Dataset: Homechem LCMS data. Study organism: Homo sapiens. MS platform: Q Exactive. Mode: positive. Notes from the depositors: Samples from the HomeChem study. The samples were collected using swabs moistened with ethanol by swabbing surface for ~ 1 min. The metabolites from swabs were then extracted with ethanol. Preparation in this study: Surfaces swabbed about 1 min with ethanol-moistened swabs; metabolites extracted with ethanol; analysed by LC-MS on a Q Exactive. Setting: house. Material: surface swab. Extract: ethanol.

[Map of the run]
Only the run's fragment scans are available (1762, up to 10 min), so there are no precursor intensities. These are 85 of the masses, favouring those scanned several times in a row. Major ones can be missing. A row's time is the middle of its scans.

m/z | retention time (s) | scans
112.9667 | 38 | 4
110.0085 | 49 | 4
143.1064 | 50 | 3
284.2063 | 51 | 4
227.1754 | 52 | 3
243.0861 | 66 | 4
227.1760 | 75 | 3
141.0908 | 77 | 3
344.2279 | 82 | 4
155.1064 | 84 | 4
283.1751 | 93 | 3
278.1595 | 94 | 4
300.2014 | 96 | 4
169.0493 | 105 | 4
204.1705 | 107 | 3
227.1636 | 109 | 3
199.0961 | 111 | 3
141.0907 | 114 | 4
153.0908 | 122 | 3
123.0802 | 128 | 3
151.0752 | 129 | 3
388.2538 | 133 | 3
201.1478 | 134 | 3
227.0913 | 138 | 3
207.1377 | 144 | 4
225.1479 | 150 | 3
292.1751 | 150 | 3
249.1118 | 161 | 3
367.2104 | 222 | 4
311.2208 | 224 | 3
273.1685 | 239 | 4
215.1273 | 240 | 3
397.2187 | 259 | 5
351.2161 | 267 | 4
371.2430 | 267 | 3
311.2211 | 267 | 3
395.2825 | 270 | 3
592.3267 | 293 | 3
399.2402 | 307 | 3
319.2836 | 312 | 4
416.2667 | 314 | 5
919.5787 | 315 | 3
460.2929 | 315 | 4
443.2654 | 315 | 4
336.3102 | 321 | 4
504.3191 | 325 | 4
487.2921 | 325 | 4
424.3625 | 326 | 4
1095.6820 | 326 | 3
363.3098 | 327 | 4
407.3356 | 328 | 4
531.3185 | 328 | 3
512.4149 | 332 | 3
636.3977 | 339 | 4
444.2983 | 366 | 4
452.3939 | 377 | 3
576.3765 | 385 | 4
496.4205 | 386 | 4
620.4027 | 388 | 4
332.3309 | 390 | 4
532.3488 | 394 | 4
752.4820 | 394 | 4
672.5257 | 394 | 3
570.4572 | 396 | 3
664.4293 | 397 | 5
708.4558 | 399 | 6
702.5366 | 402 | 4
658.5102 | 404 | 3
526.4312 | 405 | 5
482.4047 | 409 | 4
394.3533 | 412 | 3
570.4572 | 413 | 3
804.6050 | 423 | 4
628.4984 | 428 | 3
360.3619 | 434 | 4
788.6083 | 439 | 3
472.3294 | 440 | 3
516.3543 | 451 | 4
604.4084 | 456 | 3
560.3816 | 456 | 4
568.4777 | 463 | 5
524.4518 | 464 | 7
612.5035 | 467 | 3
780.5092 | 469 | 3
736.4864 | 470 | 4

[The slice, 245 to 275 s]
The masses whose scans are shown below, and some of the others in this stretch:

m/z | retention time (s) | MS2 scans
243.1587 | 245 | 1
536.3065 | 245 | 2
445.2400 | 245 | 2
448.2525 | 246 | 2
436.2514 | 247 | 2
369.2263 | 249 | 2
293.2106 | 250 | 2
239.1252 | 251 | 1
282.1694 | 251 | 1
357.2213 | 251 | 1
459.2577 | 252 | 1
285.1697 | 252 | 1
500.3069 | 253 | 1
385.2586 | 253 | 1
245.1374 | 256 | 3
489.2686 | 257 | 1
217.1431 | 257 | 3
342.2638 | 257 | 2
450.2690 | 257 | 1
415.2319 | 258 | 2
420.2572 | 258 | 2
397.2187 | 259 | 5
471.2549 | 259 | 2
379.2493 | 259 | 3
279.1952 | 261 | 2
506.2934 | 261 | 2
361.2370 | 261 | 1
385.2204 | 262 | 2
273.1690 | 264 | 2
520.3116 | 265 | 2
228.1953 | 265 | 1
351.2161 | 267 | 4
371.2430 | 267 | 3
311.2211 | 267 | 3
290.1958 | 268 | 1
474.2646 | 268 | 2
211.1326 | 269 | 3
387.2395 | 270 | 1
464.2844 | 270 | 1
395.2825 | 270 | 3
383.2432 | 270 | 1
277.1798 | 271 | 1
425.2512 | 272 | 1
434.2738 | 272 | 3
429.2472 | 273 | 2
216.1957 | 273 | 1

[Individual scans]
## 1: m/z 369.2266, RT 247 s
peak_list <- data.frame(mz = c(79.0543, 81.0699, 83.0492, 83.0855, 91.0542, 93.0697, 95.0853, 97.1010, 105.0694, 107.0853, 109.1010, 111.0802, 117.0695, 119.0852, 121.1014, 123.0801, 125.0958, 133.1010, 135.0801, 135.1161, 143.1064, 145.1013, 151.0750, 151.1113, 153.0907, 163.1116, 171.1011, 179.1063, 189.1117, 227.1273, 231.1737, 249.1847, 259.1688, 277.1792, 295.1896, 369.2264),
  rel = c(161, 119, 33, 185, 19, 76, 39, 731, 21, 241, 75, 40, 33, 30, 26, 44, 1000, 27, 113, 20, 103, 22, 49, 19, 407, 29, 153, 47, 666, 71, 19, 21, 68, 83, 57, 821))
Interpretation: Ion formula C20H33O6+; adduct and structure open.
Peak formulas, by exact mass: 369.2264 precursor; 295.1896 C17H27O4+ loss of C3H6O2; 277.1792 C17H25O3+ loss of C3H8O3; 259.1688 C17H23O2+; 227.1273 C12H19O4+ loss of C8H14O2; 189.1117 C9H17O4+ loss of C11H16O2; 179.1063 C11H15O2+ loss of C9H18O4; 171.1011 C9H15O3+ loss of C11H18O3; 153.0907 C9H13O2+; 151.0750 C9H11O2+; 143.1064 C8H15O2+; 135.0801 C9H11O+; 125.0958 C8H13O+; 123.0801 C8H11O+; 109.1010 C8H13+; 107.0853 C8H11+; 97.1010 C7H13+; 93.0697 C7H9+; 83.0855 C6H11+; 81.0699 C6H9+; 79.0543 C6H7+

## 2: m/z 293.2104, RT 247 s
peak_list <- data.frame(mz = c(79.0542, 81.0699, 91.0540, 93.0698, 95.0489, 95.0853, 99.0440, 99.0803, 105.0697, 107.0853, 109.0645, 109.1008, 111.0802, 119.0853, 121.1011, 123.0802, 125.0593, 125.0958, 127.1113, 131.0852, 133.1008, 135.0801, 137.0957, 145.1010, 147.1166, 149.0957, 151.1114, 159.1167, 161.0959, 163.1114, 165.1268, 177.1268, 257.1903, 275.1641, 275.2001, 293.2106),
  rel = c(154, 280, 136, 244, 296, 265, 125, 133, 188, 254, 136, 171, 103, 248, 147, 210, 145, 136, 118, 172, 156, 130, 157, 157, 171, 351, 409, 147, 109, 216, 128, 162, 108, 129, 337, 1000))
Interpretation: Ion formula C18H29O3+; adduct and structure open.
Peak formulas, by exact mass: 293.2106 precursor; 275.2001 C18H27O2+ loss of H2O; 257.1903 C18H25O+ loss of 2 H2O; 177.1268 C12H17O+ loss of C6H12O2; 165.1268 C11H17O+ loss of C7H12O2; 163.1114 C11H15O+ loss of C7H14O2; 161.0959 C11H13O+ loss of C7H16O2; 159.1167 C12H15+ loss of C6H14O3; 151.1114 C10H15O+ loss of C8H14O2; 149.0957 C10H13O+ loss of C8H16O2; 147.1166 C11H15+ loss of C7H14O3; 145.1010 C11H13+ loss of C7H16O3; 137.0957 C9H13O+ loss of C9H16O2; 135.0801 C9H11O+ loss of C9H18O2; 133.1008 C10H13+ loss of C8H16O3; 131.0852 C10H11+ loss of C8H18O3; 127.1113 C8H15O+ loss of C10H14O2; 125.0958 C8H13O+ loss of C10H16O2; 125.0593 C7H9O2+ loss of C11H20O; 123.0802 C8H11O+ loss of C10H18O2; 121.1011 C9H13+ loss of C9H16O3; 119.0853 C9H11+ loss of C9H18O3; 111.0802 C7H11O+ loss of C11H18O2; 109.1008 C8H13+ loss of C10H16O3; 109.0645 C7H9O+ loss of C11H20O2; 107.0853 C8H11+ loss of C10H18O3; 105.0697 C8H9+ loss of C10H20O3; 99.0803 C6H11O+ loss of C12H18O2; 99.0440 C5H7O2+ loss of C13H22O; 95.0853 C7H11+ loss of C11H18O3; 95.0489 C6H7O+ loss of C12H22O2; 93.0698 C7H9+; 91.0540 C7H7+; 81.0699 C6H9+; 79.0542 C6H7+

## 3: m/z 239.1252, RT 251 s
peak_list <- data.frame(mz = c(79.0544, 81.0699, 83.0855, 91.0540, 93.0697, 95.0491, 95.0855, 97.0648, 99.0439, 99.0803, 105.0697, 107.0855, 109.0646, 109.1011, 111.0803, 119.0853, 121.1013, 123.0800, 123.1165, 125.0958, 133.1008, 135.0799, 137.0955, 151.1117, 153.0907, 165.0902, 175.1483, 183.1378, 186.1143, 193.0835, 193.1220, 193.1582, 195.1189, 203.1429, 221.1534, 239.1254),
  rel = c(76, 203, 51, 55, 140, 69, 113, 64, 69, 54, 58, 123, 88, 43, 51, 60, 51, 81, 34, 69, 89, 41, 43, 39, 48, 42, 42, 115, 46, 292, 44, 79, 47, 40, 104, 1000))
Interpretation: Ion formula C11H20NaO4+; adduct and structure open. Another ion of the same compound would help confirm this.
Peak formulas, by exact mass: 239.1254 precursor; 193.0835 C9H14NaO3+ loss of C2H6O; 165.0902 C10H13O2+; 153.0907 C9H13O2+; 151.1117 C10H15O+; 137.0955 C9H13O+; 135.0799 C9H11O+; 133.1008 C10H13+; 125.0958 C8H13O+ loss of C3H7NaO3; 123.1165 C9H15+ loss of C2H5NaO4; 123.0800 C8H11O+; 121.1013 C9H13+; 119.0853 C9H11+; 111.0803 C7H11O+ loss of C4H9NaO3; 109.1011 C8H13+ loss of C3H7NaO4; 109.0646 C7H9O+; 107.0855 C8H11+; 105.0697 C8H9+; 99.0803 C6H11O+ loss of C5H9NaO3; 99.0439 C5H7O2+ loss of C6H13NaO2; 97.0648 C6H9O+ loss of C5H11NaO3; 95.0855 C7H11+ loss of C4H9NaO4; 95.0491 C6H7O+; 93.0697 C7H9+; 91.0540 C7H7+; 83.0855 C6H11+ loss of C5H9NaO4; 81.0699 C6H9+ loss of C5H11NaO4; 79.0544 C6H7+

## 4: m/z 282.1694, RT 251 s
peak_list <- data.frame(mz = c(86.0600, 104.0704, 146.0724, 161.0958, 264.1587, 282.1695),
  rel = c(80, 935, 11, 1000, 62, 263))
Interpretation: C15H24NO4+; most likely C15H23NO4 as [M+H]+. No structure assigned.
Possible structures for C15H23NO4 [M+H]+ (probability): CC(C)(C)c1ccc(C(=O)NC(CO)(CO)CO)cc1 0.19; CCCCc1ccc(C(=O)NC(CO)(CO)CO)cc1 0.04; none of these 0.77
Peak formulas, by exact mass: 282.1695 precursor; 264.1587 C15H22NO3+ loss of H2O; 161.0958 C11H13O+ loss of C4H11NO3; 104.0704 C4H10NO2+ loss of C11H14O2; 86.0600 C4H8NO+ loss of C11H16O3

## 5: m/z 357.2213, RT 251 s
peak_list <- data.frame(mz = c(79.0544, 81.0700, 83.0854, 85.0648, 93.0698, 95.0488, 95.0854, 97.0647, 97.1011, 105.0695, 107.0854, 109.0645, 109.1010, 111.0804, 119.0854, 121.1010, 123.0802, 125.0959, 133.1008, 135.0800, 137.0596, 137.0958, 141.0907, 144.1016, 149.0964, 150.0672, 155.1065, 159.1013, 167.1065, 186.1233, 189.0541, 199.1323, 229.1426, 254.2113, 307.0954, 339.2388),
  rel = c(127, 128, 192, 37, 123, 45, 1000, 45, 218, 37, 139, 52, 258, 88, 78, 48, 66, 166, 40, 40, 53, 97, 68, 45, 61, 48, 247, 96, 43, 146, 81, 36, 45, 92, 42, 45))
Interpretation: Low-mass fragments fit 159.1013 C8H15O3+, 155.1065 C9H15O2+, 149.0964 C10H13O+, 141.0907 C8H13O2+, 137.0958 C9H13O+, 137.0596 C8H9O2+, 125.0959 C8H13O+, 123.0802 C8H11O+, 119.0854 C9H11+, 111.0804 C7H11O+, 109.1010 C8H13+, 109.0645 C7H9O+, 107.0854 C8H11+, 97.1011 C7H13+, 95.0854 C7H11+, 93.0698 C7H9+, 83.0854 C6H11+, 81.0700 C6H9+, 79.0544 C6H7+. No formula scored well. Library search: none.

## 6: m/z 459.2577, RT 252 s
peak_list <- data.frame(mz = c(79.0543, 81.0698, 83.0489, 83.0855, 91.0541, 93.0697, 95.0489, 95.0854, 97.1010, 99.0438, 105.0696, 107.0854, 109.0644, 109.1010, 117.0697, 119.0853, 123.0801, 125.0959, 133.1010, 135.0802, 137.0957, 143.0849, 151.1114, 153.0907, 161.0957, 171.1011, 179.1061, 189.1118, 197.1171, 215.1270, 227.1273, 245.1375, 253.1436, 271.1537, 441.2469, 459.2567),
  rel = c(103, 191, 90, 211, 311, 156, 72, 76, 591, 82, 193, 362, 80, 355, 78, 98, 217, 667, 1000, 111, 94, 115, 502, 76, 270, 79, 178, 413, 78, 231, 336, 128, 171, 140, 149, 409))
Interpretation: Tentative composition C23H39O9+.
Peak formulas, by exact mass: 459.2567 precursor; 441.2469 C23H37O8+ loss of H2O; 271.1537 C14H23O5+ loss of C9H16O4; 253.1436 C14H21O4+; 245.1375 C12H21O5+; 227.1273 C12H19O4+; 215.1270 C11H19O4+; 197.1171 C11H17O3+; 189.1118 C9H17O4+; 179.1061 C11H15O2+; 171.1011 C9H15O3+; 161.0957 C11H13O+; 153.0907 C9H13O2+; 151.1114 C10H15O+; 143.0849 C11H11+; 137.0957 C9H13O+; 135.0802 C9H11O+; 133.1010 C10H13+; 125.0959 C8H13O+; 123.0801 C8H11O+; 119.0853 C9H11+; 117.0697 C9H9+; 109.1010 C8H13+; 109.0644 C7H9O+; 107.0854 C8H11+; 105.0696 C8H9+; 99.0438 C5H7O2+; 97.1010 C7H13+; 95.0854 C7H11+; 95.0489 C6H7O+; 93.0697 C7H9+; 91.0541 C7H7+; 83.0855 C6H11+; 83.0489 C5H7O+; 81.0698 C6H9+; 79.0543 C6H7+

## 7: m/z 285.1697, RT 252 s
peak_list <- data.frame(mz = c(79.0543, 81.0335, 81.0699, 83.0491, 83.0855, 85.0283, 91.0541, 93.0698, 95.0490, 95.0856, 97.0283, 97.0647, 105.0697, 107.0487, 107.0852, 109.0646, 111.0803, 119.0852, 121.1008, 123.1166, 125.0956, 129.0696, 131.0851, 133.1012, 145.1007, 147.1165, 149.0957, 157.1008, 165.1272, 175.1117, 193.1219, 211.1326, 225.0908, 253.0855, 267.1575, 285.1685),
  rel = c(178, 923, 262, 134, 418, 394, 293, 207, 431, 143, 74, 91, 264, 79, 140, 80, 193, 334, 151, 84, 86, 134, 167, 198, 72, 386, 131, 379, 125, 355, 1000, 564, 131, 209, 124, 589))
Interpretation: Ion formula C15H25O5+; adduct and structure open. Likely class: Fatty Acyls.
Peak formulas, by exact mass: 285.1685 precursor; 211.1326 C12H19O3+ loss of C3H6O2; 193.1219 C12H17O2+ loss of C3H8O3; 175.1117 C12H15O+; 165.1272 C11H17O+ loss of C4H8O4; 157.1008 C12H13+; 149.0957 C10H13O+ loss of C5H12O4; 147.1165 C11H15+ loss of C4H10O5; 145.1007 C11H13+; 133.1012 C10H13+ loss of C5H12O5; 131.0851 C10H11+; 129.0696 C10H9+; 125.0956 C8H13O+ loss of C7H12O4; 123.1166 C9H15+ loss of C6H10O5; 121.1008 C9H13+ loss of C6H12O5; 119.0852 C9H11+ loss of C6H14O5; 111.0803 C7H11O+ loss of C8H14O4; 109.0646 C7H9O+ loss of C8H16O4; 107.0852 C8H11+ loss of C7H14O5; 107.0487 C7H7O+ loss of C8H18O4; 105.0697 C8H9+ loss of C7H16O5; 97.0647 C6H9O+ loss of C9H16O4; 97.0283 C5H5O2+ loss of C10H20O3; 95.0856 C7H11+ loss of C8H14O5; 95.0490 C6H7O+ loss of C9H18O4; 93.0698 C7H9+ loss of C8H16O5; 91.0541 C7H7+ loss of C8H18O5; 85.0283 C4H5O2+; 83.0855 C6H11+; 83.0491 C5H7O+; 81.0699 C6H9+; 81.0335 C5H5O+; 79.0543 C6H7+

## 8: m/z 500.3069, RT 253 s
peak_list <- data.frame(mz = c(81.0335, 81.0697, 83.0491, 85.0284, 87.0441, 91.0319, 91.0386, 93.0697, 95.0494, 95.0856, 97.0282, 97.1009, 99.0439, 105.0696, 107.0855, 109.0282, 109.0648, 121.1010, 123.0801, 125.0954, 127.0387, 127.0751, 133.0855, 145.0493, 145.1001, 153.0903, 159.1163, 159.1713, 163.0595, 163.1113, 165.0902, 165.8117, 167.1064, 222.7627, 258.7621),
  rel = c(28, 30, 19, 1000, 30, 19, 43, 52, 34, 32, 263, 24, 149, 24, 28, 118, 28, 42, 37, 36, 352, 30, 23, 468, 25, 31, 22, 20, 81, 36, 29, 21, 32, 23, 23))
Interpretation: C22H46NO11+; most likely C22H42O11 as [M+NH4]+. No structure assigned.
Peak formulas, by exact mass: 163.0595 C6H11O5+; 145.0493 C6H9O4+; 127.0387 C6H7O3+; 121.1010 C9H13+; 109.0282 C6H5O2+; 99.0439 C5H7O2+; 97.0282 C5H5O2+; 93.0697 C7H9+; 91.0386 C3H7O3+; 85.0284 C4H5O2+

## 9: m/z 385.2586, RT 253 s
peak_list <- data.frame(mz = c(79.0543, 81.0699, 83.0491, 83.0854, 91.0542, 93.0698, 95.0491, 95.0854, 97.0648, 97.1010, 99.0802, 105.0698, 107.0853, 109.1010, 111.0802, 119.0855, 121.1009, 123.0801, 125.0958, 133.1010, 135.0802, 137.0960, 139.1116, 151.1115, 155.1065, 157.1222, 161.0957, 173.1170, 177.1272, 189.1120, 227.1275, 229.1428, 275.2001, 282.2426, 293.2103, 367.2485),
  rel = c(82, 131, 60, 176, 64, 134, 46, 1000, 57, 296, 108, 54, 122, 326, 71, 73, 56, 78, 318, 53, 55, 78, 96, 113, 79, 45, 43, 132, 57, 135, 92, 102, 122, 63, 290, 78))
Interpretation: Tentative composition C21H37O6+.
Peak formulas, by exact mass: 367.2485 C21H35O5+ loss of H2O; 293.2103 C18H29O3+ loss of C3H8O3; 275.2001 C18H27O2+; 229.1428 C12H21O4+ loss of C9H16O2; 227.1275 C12H19O4+ loss of C9H18O2; 189.1120 C9H17O4+ loss of C12H20O2; 177.1272 C12H17O+; 173.1170 C9H17O3+; 161.0957 C11H13O+; 157.1222 C9H17O2+; 155.1065 C9H15O2+; 151.1115 C10H15O+; 139.1116 C9H15O+; 137.0960 C9H13O+; 135.0802 C9H11O+; 133.1010 C10H13+; 125.0958 C8H13O+; 123.0801 C8H11O+; 121.1009 C9H13+; 119.0855 C9H11+; 111.0802 C7H11O+; 109.1010 C8H13+; 107.0853 C8H11+; 105.0698 C8H9+; 99.0802 C6H11O+; 97.1010 C7H13+; 97.0648 C6H9O+; 95.0854 C7H11+; 95.0491 C6H7O+; 93.0698 C7H9+; 91.0542 C7H7+; 83.0854 C6H11+; 83.0491 C5H7O+; 81.0699 C6H9+; 79.0543 C6H7+

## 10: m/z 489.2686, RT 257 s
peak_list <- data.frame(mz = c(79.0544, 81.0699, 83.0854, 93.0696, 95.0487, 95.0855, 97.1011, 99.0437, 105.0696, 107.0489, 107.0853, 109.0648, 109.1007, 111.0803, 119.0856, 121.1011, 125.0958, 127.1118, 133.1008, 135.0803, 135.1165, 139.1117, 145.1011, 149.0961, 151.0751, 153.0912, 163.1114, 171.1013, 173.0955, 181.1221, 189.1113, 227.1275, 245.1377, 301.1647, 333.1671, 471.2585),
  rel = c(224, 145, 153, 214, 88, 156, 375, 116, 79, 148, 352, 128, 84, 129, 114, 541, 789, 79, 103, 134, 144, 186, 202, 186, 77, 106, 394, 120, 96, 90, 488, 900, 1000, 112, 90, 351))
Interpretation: Ion formula C24H41O10+; adduct and structure open.
Peak formulas, by exact mass: 471.2585 C24H39O9+ loss of H2O; 301.1647 C15H25O6+ loss of C9H16O4; 245.1377 C12H21O5+; 227.1275 C12H19O4+; 189.1113 C9H17O4+; 181.1221 C11H17O2+; 173.0955 C12H13O+; 171.1013 C9H15O3+; 163.1114 C11H15O+; 153.0912 C9H13O2+; 151.0751 C9H11O2+; 149.0961 C10H13O+; 145.1011 C11H13+; 139.1117 C9H15O+; 135.1165 C10H15+; 135.0803 C9H11O+; 133.1008 C10H13+; 127.1118 C8H15O+; 125.0958 C8H13O+; 121.1011 C9H13+; 119.0856 C9H11+; 111.0803 C7H11O+; 109.1007 C8H13+; 109.0648 C7H9O+; 107.0853 C8H11+; 107.0489 C7H7O+; 105.0696 C8H9+; 99.0437 C5H7O2+; 97.1011 C7H13+; 95.0855 C7H11+; 95.0487 C6H7O+; 93.0696 C7H9+; 83.0854 C6H11+; 81.0699 C6H9+; 79.0544 C6H7+

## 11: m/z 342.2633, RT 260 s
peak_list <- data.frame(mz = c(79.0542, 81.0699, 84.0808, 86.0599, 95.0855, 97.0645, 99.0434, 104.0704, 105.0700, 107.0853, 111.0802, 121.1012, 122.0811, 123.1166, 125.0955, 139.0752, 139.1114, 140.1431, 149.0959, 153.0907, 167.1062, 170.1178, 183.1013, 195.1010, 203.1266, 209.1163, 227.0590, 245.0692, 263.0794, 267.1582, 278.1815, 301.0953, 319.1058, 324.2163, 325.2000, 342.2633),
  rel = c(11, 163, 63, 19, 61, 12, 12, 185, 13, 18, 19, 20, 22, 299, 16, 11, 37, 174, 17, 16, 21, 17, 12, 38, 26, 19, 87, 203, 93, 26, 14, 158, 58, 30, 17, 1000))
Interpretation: Tentative composition C19H36NO4+.
Peak formulas, by exact mass: 342.2633 precursor; 203.1266 C10H19O4+ loss of C9H17N; 183.1013 C10H15O3+ loss of C9H21NO; 170.1178 C9H16NO2+ loss of C10H20O2; 167.1062 C10H15O2+ loss of C9H21NO2; 153.0907 C9H13O2+ loss of C10H23NO2; 149.0959 C10H13O+; 140.1431 C9H18N+; 139.1114 C9H15O+; 125.0955 C8H13O+; 123.1166 C9H15+; 122.0811 C4H12NO3+; 121.1012 C9H13+; 111.0802 C7H11O+; 107.0853 C8H11+; 105.0700 C8H9+; 104.0704 C4H10NO2+; 99.0434 C5H7O2+; 97.0645 C6H9O+; 95.0855 C7H11+; 86.0599 C4H8NO+; 84.0808 C5H10N+; 81.0699 C6H9+

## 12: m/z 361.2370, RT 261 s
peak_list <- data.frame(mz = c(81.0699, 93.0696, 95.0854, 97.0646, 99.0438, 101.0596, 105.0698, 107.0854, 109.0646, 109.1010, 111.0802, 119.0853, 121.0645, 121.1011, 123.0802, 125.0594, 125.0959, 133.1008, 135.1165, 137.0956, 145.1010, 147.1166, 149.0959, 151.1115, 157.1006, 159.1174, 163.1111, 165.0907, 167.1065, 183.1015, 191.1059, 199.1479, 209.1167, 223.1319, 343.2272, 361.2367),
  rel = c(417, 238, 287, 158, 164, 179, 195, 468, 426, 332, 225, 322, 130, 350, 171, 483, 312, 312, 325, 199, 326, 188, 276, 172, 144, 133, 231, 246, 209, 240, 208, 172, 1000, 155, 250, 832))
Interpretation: Ion formula C22H33O4+; adduct and structure open.
Peak formulas, by exact mass: 361.2367 precursor; 343.2272 C22H31O3+ loss of H2O; 223.1319 C13H19O3+ loss of C9H14O; 209.1167 C12H17O3+ loss of C10H16O; 199.1479 C15H19+ loss of C7H14O4; 191.1059 C12H15O2+ loss of C10H18O2; 183.1015 C10H15O3+ loss of C12H18O; 167.1065 C10H15O2+ loss of C12H18O2; 165.0907 C10H13O2+ loss of C12H20O2; 163.1111 C11H15O+ loss of C11H18O3; 159.1174 C12H15+; 157.1006 C12H13+; 151.1115 C10H15O+; 149.0959 C10H13O+; 147.1166 C11H15+; 145.1010 C11H13+; 137.0956 C9H13O+; 135.1165 C10H15+; 133.1008 C10H13+; 125.0959 C8H13O+; 125.0594 C7H9O2+; 123.0802 C8H11O+; 121.1011 C9H13+; 121.0645 C8H9O+; 119.0853 C9H11+; 111.0802 C7H11O+; 109.1010 C8H13+; 109.0646 C7H9O+; 107.0854 C8H11+; 105.0698 C8H9+; 101.0596 C5H9O2+; 99.0438 C5H7O2+; 97.0646 C6H9O+; 95.0854 C7H11+; 93.0696 C7H9+; 81.0699 C6H9+

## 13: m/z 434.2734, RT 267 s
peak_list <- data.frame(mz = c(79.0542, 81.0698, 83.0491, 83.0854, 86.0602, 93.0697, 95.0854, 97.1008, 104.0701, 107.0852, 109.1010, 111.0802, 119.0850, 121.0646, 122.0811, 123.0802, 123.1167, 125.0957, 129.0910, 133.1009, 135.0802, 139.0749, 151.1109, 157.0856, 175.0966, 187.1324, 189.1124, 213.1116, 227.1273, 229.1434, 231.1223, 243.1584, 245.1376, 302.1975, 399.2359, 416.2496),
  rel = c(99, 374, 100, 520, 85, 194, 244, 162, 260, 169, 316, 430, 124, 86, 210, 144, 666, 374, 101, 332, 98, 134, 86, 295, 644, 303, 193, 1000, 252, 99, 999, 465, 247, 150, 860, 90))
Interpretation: Ion formula C21H40NO8+; adduct and structure open.
Peak formulas, by exact mass: 399.2359 C21H35O7+ loss of H2O + NH3; 245.1376 C12H21O5+ loss of C9H19NO3; 243.1584 C13H23O4+ loss of C8H17NO4; 231.1223 C11H19O5+; 229.1434 C12H21O4+; 227.1273 C12H19O4+; 213.1116 C11H17O4+; 189.1124 C9H17O4+; 187.1324 C10H19O3+; 175.0966 C8H15O4+; 157.0856 C8H13O3+; 151.1109 C10H15O+; 139.0749 C8H11O2+; 135.0802 C9H11O+; 133.1009 C10H13+; 129.0910 C7H13O2+; 125.0957 C8H13O+; 123.1167 C9H15+; 123.0802 C8H11O+; 121.0646 C8H9O+; 119.0850 C9H11+; 111.0802 C7H11O+; 109.1010 C8H13+; 107.0852 C8H11+; 97.1008 C7H13+; 95.0854 C7H11+; 93.0697 C7H9+; 83.0854 C6H11+; 83.0491 C5H7O+; 81.0698 C6H9+; 79.0542 C6H7+

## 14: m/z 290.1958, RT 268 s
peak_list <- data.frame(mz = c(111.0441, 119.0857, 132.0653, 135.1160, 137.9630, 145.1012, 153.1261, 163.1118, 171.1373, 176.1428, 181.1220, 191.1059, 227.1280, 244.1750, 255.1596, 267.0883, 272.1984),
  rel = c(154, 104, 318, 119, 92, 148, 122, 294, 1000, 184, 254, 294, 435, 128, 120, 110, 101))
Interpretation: Ion formula C14H28NO5+; adduct and structure open.
Peak formulas, by exact mass: 255.1596 C14H23O4+ loss of H2O + NH3; 227.1280 C12H19O4+; 191.1059 C12H15O2+; 181.1220 C11H17O2+; 176.1428 C12H18N+; 171.1373 C10H19O2+ loss of C4H9NO3; 163.1118 C11H15O+; 145.1012 C11H13+; 135.1160 C10H15+; 119.0857 C9H11+; 111.0441 C6H7O2+

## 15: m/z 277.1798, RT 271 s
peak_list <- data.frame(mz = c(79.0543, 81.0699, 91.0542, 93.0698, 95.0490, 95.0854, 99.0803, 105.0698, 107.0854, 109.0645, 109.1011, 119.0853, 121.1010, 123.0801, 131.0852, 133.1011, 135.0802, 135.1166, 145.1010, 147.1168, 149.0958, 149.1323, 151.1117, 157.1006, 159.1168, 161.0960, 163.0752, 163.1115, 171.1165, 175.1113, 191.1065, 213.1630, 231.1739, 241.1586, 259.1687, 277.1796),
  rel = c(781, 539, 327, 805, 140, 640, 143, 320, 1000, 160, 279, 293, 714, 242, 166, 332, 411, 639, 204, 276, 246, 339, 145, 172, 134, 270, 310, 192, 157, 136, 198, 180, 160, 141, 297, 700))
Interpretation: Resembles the [M+H]+ spectrum of 3a-hydroxy-3,5a,9-trimethyl-2H,3H,3aH,4H,5H,5aH,6H,7H,8H,9bH-naphtho[1,2-b]furan-2-one (CC1=C2C3OC(=O)C(C)C3(O)CCC2(C)CCC1, m/z 251.1642); the precursor differs by +C2H2. So [M+H]+ of C17H24O3. The formula is firmer than the structure.
Peak formulas, by exact mass: 277.1796 precursor; 259.1687 C17H23O2+ loss of H2O; 241.1586 C17H21O+ loss of 2 H2O; 231.1739 C16H23O+ loss of CH2O2; 213.1630 C16H21+ loss of CH2O2 + H2O; 175.1113 C12H15O+ loss of C5H10O2; 171.1165 C13H15+ loss of C4H10O3; 163.1115 C11H15O+ loss of C6H10O2; 161.0960 C11H13O+ loss of C6H12O2; 159.1168 C12H15+ loss of C5H10O3; 157.1006 C12H13+ loss of C5H12O3; 149.1323 C11H17+ loss of C6H8O3; 149.0958 C10H13O+ loss of C7H12O2; 147.1168 C11H15+ loss of C6H10O3; 145.1010 C11H13+ loss of C6H12O3; 135.1166 C10H15+ loss of C7H10O3; 135.0802 C9H11O+ loss of C8H14O2; 133.1011 C10H13+ loss of C7H12O3; 131.0852 C10H11+ loss of C7H14O3; 123.0801 C8H11O+ loss of C9H14O2; 121.1010 C9H13+ loss of C8H12O3; 119.0853 C9H11+ loss of C8H14O3; 109.1011 C8H13+ loss of C9H12O3; 109.0645 C7H9O+ loss of C10H16O2; 107.0854 C8H11+ loss of C9H14O3; 105.0698 C8H9+ loss of C9H16O3; 95.0854 C7H11+ loss of C10H14O3; 95.0490 C6H7O+ loss of C11H18O2; 93.0698 C7H9+ loss of C10H16O3; 91.0542 C7H7+ loss of C10H18O3; 81.0699 C6H9+ loss of C11H16O3; 79.0543 C6H7+ loss of C11H18O3

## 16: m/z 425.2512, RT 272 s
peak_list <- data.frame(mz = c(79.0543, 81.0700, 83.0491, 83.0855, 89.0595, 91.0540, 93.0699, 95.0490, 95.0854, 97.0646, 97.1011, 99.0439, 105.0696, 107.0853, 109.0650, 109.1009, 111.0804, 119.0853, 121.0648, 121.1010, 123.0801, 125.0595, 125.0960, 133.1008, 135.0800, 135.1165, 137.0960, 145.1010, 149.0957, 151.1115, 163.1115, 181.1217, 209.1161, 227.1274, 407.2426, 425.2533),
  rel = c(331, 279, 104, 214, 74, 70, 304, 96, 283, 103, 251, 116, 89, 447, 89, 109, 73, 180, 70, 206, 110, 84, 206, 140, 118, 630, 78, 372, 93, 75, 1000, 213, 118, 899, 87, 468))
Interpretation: C23H37O7+; most likely C23H36O7 as [M+H]+. No structure assigned.
Peak formulas, by exact mass: 425.2533 precursor; 407.2426 C23H35O6+ loss of H2O; 227.1274 C12H19O4+ loss of C11H18O3; 209.1161 C12H17O3+; 181.1217 C11H17O2+; 163.1115 C11H15O+; 151.1115 C10H15O+; 149.0957 C10H13O+; 145.1010 C11H13+; 137.0960 C9H13O+; 135.1165 C10H15+; 135.0800 C9H11O+; 133.1008 C10H13+; 125.0960 C8H13O+; 125.0595 C7H9O2+; 123.0801 C8H11O+; 121.1010 C9H13+; 121.0648 C8H9O+; 119.0853 C9H11+; 111.0804 C7H11O+; 109.1009 C8H13+; 109.0650 C7H9O+; 107.0853 C8H11+; 105.0696 C8H9+; 99.0439 C5H7O2+; 97.1011 C7H13+; 97.0646 C6H9O+; 95.0854 C7H11+; 95.0490 C6H7O+; 93.0699 C7H9+; 91.0540 C7H7+; 89.0595 C4H9O2+; 83.0855 C6H11+; 83.0491 C5H7O+; 81.0700 C6H9+; 79.0543 C6H7+

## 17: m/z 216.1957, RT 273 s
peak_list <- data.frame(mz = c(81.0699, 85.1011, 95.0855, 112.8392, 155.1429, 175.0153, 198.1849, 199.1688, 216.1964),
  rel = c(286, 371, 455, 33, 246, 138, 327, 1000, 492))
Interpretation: Ion formula C12H26NO2+; adduct and structure open. Likely class: Organonitrogen compounds.
Peak formulas, by exact mass: 216.1964 precursor; 199.1688 C12H23O2+ loss of NH3; 198.1849 C12H24NO+ loss of H2O; 155.1429 C10H19O+ loss of C2H7NO; 95.0855 C7H11+; 85.1011 C6H13+ loss of C6H13NO2; 81.0699 C6H9+

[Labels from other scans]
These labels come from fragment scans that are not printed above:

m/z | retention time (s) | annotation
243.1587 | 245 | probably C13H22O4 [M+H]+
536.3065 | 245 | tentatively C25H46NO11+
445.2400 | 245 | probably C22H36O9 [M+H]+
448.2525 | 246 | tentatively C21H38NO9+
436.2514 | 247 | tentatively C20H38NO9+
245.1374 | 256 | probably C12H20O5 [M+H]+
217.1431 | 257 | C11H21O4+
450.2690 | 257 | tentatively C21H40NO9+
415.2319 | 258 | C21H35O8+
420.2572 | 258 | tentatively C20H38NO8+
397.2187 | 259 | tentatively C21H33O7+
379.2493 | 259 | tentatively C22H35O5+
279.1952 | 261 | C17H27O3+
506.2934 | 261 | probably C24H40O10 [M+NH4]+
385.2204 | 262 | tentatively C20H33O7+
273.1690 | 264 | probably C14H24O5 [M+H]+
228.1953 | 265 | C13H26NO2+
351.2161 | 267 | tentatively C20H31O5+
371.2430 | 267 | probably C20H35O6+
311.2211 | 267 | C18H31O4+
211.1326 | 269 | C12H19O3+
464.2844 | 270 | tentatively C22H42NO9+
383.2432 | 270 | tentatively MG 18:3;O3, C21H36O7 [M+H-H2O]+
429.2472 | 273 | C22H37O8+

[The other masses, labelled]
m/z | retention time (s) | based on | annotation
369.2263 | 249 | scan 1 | C20H33O6+
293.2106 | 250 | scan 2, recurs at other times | C18H29O3+ (perhaps background, or a peak's tail)
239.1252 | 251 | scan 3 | probably C11H20NaO4+
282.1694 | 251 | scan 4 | probably C15H23NO4 [M+H]+
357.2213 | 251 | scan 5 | unlabelled
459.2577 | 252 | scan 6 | tentatively C23H39O9+
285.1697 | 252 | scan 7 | C15H25O5+
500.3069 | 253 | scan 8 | probably C22H42O11 [M+NH4]+
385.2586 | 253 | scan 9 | tentatively C21H37O6+
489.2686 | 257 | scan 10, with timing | probably [2M+H]+ of the molecule that gives 245.1374 (C12H20O5)
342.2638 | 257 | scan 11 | tentatively C19H36NO4+
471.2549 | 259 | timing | probably [M+H-H2O]+ of the molecule that gives 506.2934 (C24H40O10)
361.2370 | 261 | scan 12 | C22H33O4+
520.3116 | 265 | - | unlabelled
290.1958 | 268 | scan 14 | C14H28NO5+
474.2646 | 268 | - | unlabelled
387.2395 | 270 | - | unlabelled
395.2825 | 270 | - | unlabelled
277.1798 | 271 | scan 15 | probably C17H24O3 [M+H]+
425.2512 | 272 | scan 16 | probably C23H36O7 [M+H]+
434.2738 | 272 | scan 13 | C21H40NO8+
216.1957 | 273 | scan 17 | C12H26NO2+

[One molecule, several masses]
- At 256 s, 2 masses probably come from one molecule, C12H20O5: 245.1374 [M+H]+ and 489.2686 [2M+H]+.
- At 261 s, 2 masses probably come from one molecule, C24H40O10: 506.2934 [M+NH4]+ and 471.2549 [M+H-H2O]+.